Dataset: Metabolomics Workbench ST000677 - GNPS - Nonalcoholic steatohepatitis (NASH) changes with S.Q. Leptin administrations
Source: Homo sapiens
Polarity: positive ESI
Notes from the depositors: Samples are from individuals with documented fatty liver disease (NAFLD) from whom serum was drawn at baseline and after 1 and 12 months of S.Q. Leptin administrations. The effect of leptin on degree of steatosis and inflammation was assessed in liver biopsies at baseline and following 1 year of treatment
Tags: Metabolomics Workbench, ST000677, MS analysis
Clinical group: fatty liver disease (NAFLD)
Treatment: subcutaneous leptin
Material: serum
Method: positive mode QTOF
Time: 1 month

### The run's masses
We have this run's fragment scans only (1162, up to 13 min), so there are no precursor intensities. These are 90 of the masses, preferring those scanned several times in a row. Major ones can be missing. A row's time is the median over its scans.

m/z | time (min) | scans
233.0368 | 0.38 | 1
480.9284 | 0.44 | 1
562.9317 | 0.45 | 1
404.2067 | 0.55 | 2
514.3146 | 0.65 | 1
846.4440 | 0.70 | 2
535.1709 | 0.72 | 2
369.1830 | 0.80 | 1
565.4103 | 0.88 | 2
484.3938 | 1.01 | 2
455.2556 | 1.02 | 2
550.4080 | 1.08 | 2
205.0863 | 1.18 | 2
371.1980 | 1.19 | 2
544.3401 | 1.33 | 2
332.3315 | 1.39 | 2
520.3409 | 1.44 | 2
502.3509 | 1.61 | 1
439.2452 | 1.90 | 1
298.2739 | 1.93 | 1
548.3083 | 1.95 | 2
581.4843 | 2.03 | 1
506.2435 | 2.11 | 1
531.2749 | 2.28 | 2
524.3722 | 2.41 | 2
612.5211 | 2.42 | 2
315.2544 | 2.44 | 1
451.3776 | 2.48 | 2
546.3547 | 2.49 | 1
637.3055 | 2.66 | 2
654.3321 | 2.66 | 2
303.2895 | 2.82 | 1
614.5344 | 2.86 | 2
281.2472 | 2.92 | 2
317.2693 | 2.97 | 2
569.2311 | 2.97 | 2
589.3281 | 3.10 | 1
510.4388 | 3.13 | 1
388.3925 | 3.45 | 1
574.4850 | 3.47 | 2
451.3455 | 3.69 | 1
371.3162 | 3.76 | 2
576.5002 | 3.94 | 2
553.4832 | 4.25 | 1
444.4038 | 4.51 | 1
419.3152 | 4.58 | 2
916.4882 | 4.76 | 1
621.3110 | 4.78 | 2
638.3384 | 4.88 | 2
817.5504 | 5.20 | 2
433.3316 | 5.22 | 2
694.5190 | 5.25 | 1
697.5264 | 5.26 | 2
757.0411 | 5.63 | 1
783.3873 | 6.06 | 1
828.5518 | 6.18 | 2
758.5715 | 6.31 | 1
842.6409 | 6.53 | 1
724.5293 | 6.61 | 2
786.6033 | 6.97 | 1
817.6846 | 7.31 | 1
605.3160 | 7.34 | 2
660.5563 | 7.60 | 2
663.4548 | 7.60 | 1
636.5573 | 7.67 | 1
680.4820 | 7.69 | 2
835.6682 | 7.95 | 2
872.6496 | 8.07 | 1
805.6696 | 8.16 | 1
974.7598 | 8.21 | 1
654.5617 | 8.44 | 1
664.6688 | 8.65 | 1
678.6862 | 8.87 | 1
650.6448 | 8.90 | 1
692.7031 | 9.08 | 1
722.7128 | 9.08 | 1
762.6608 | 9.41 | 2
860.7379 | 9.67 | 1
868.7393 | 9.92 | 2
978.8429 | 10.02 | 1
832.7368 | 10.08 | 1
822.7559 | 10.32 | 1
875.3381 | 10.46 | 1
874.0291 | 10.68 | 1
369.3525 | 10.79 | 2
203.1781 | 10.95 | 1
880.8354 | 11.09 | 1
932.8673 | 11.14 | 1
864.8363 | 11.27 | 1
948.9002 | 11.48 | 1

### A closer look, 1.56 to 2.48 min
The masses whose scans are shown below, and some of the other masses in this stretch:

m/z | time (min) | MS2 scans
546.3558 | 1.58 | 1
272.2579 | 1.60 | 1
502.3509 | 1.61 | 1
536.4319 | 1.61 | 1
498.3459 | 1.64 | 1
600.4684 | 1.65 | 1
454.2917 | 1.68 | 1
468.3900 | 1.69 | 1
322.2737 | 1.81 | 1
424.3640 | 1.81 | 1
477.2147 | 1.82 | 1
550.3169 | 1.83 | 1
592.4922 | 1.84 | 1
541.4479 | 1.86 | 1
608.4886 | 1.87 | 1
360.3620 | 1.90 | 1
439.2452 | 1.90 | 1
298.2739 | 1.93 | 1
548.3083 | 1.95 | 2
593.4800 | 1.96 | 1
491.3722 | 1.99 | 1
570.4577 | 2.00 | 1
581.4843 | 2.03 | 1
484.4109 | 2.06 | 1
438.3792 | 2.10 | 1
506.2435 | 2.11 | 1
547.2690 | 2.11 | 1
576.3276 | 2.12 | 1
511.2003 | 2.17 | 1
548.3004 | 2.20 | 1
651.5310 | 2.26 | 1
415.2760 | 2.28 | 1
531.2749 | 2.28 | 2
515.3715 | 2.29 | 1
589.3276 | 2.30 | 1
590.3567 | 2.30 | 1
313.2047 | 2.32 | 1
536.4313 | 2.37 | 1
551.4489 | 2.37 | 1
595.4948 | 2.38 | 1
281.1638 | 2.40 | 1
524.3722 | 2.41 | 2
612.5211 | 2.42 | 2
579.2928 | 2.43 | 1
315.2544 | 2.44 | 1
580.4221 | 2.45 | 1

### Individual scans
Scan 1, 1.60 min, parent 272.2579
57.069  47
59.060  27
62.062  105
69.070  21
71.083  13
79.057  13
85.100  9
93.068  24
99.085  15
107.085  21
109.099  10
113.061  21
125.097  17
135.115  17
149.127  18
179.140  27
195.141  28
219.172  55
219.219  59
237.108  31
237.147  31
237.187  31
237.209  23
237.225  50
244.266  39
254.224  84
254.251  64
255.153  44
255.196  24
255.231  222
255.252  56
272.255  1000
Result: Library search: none. No formula scored well. Precursor loses NH3 to 255.231. Fragments with one fitting formula: 69.070 C5H9+, 59.060 C2H7N2+, 57.069 C4H9+.

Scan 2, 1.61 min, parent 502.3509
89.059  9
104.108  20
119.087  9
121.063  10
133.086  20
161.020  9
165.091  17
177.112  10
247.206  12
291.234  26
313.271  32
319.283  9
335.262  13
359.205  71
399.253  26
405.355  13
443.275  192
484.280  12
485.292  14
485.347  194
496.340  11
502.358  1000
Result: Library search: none. No formula scored well. Precursor loses C3H9N to 443.275. Fragments with one fitting formula: 133.086 C6H13O3+.

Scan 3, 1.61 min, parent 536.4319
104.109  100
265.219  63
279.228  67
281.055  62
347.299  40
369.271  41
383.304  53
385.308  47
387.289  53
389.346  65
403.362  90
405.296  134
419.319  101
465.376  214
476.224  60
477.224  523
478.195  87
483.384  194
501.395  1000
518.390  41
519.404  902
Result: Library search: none. No formula scored well. Precursor loses NH3 to 519.404, H2O + NH3 to 501.395.

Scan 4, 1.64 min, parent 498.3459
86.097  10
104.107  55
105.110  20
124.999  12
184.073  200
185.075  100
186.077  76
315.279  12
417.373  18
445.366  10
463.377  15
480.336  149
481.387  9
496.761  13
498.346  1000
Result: Tentative composition C24H51NO7P+. What was isolated is the M+2 isotope of that ion.

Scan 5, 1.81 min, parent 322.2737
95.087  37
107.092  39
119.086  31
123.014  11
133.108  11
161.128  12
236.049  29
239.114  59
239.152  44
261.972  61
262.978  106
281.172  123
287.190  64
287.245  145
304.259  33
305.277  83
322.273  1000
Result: Tentative composition C20H36NO2+.

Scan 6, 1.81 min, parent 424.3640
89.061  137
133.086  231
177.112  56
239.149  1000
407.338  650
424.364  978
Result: [M+NH4]+ of C22H46O6; probably Laureth-5, CCCCCCCCCCCCOCCOCCOCCOCCOCCO or a near isomer. (p = 0.78). Likely class: Organooxygen compounds.
Peaks: m/z 239.149 C10H23O6+ loss of C12H27N; m/z 407.338 C22H47O6+ loss of NH3; m/z 424.364 C22H50NO6+ (precursor)

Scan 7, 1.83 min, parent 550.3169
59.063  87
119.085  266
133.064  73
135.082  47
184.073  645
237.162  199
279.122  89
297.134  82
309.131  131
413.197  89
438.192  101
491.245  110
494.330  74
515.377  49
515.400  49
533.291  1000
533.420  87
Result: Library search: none. Formula candidates: C28H49NNaO6S+, score 0.10. Precursor loses NH3 to 533.291. Fragments with one fitting formula: 119.085 C9H11+.

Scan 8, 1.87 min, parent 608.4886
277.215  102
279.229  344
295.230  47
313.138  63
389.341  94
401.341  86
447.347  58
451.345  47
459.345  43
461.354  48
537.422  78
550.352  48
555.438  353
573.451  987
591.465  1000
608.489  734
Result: C36H66NO6+; most likely C36H62O6 as [M+NH4]+. No structure assigned. A better scan would help confirm this. (p = 0.70).
Peaks: m/z 277.215 C18H29O2+; m/z 389.341 C26H45O2+; m/z 401.341 C27H45O2+; m/z 447.347 C28H47O4+ loss of C8H19NO2; m/z 555.438 C36H59O4+ loss of 2 H2O + NH3; m/z 573.451 C36H61O5+ loss of H2O + NH3; m/z 591.465 C36H63O6+ loss of NH3; m/z 608.489 C36H66NO6+ (precursor)

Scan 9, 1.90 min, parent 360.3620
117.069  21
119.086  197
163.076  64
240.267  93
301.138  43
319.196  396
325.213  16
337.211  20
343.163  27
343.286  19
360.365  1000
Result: Tentative composition C25H46N+.

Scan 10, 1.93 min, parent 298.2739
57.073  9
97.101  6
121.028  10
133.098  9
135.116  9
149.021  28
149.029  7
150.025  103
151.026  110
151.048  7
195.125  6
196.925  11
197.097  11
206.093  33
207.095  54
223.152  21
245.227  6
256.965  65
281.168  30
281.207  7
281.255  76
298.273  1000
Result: Tentative composition C18H36NO2+. The call may need more than this one scan.

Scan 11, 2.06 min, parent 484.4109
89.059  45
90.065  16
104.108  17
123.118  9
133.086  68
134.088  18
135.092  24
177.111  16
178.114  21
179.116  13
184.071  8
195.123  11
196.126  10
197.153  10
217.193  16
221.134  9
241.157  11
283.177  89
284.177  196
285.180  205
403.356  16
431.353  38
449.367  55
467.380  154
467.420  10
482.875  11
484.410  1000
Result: Tentative composition C25H56NO7+. What was isolated is the M+2 isotope of that ion.

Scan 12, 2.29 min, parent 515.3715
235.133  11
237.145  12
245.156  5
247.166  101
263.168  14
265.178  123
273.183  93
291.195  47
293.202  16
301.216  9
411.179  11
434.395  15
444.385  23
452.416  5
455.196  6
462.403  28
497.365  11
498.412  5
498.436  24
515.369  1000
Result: Tentative composition C30H52NaO5+. A better scan would help confirm this. (p = 0.72).
Peaks: m/z 235.133 C14H19O3+; m/z 237.145 C12H22NaO3+; m/z 247.166 C14H24NaO2+; m/z 265.178 C14H26NaO3+; m/z 273.183 C16H26NaO2+; m/z 291.195 C18H27O3+; m/z 301.216 C20H29O2+; m/z 515.369 C30H52NaO5+ (precursor)

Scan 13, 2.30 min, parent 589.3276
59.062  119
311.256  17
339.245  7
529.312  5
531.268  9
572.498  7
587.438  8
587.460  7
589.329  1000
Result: Tentative composition C35H45N2O6+. This ion alone may not settle the call.

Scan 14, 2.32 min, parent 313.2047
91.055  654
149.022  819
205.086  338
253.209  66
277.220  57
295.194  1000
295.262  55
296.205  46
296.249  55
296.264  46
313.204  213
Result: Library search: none. No formula scored well. Precursor loses H2O to 295.194. Fragments with one fitting formula: 91.055 C7H7+.

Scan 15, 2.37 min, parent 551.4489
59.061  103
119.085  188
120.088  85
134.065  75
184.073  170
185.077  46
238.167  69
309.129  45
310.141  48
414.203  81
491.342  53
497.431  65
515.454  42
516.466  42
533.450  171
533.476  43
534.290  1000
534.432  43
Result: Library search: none. No formula scored well. Fragments with one fitting formula: 119.085 C9H11+, 59.061 C2H7N2+.

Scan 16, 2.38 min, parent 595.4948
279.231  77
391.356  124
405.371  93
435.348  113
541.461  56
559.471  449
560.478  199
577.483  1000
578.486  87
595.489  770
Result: C36H67O6+; most likely C36H66O6 as [M+H]+. No structure assigned. (p = 0.88).
Peaks: m/z 279.231 C18H31O2+; m/z 391.356 C26H47O2+; m/z 405.371 C27H49O2+ loss of C9H18O4; m/z 435.348 C27H47O4+ loss of C9H20O2; m/z 541.461 C36H61O3+ loss of 3 H2O; m/z 559.471 C36H63O4+ loss of 2 H2O; m/z 560.478 C36H64O4+•; m/z 577.483 C36H65O5+ loss of H2O; m/z 595.489 C36H67O6+ (precursor)

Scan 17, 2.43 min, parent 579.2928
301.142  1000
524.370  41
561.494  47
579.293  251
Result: Tentative composition C32H44NaO8+. (p = 0.72)

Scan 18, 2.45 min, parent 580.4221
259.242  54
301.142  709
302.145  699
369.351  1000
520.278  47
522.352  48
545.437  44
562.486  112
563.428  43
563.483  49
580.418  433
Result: Tentative composition C33H58NO7+. (p = 0.64). Likely class: Steroids and steroid derivatives.
Peaks: m/z 259.242 C19H31+; m/z 301.142 C18H21O4+; m/z 369.351 C27H45+; m/z 580.418 C33H58NO7+ (precursor)

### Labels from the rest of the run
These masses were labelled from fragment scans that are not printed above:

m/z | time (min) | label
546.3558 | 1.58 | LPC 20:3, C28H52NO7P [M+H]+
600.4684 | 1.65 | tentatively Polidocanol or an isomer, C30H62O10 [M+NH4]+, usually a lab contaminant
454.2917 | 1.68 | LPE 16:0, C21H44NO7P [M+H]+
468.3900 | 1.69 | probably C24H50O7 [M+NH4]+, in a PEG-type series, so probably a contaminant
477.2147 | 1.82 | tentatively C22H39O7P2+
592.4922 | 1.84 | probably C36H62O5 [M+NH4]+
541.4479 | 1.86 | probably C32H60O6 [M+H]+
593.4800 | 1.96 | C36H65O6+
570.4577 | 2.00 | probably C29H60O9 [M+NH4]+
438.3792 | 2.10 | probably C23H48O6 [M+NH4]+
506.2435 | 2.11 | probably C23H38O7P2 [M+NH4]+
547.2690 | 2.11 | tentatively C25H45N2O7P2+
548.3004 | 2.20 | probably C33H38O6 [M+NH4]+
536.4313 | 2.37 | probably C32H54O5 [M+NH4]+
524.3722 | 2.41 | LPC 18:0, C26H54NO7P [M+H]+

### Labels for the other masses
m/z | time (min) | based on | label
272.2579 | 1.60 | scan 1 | no label
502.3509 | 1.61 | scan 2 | no label
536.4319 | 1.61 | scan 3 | no label
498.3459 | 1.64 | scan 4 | perhaps an isotope peak of C24H51NO7P+
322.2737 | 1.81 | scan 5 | tentatively C20H36NO2+
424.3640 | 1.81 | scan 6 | likely Laureth-5 or an isomer, C22H46O6 [M+NH4]+, usually a lab contaminant
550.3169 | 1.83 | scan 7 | no label
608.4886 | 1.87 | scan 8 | probably C36H62O6 [M+NH4]+
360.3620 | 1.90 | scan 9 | tentatively C25H46N+
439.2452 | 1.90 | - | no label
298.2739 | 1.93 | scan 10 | tentatively C18H36NO2+
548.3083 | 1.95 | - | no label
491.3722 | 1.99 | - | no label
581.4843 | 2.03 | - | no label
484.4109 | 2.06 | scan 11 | perhaps an isotope peak of C25H56NO7+
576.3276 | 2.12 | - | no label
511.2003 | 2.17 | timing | probably [M+Na]+ of the molecule that gives 506.2435 (C23H38O7P2)
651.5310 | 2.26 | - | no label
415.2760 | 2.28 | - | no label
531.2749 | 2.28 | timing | probably [M+H]+ of the molecule that gives 548.3004 (C33H38O6)
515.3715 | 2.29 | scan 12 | tentatively C30H52NaO5+
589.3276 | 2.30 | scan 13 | tentatively C35H45N2O6+
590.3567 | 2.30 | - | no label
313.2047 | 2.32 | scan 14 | no label
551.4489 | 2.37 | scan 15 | no label
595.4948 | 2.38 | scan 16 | probably C36H66O6 [M+H]+
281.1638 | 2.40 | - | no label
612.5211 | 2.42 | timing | probably [M+NH4]+ of the molecule that gives 595.4948 (C36H66O6)
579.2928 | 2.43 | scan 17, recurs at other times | tentatively C32H44NaO8+ (perhaps background, or a peak's tail)
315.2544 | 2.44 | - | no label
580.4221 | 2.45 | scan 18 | tentatively C33H58NO7+

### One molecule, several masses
- At 2.11 min, 2 masses probably come from one molecule, C23H38O7P2: 506.2435 [M+NH4]+ and 511.2003 [M+Na]+.
- At 2.20 min, 2 masses probably come from one molecule, C33H38O6: 548.3004 [M+NH4]+ and 531.2749 [M+H]+.
- At 2.38 min, 2 masses probably come from one molecule, C36H66O6: 595.4948 [M+H]+ and 612.5211 [M+NH4]+.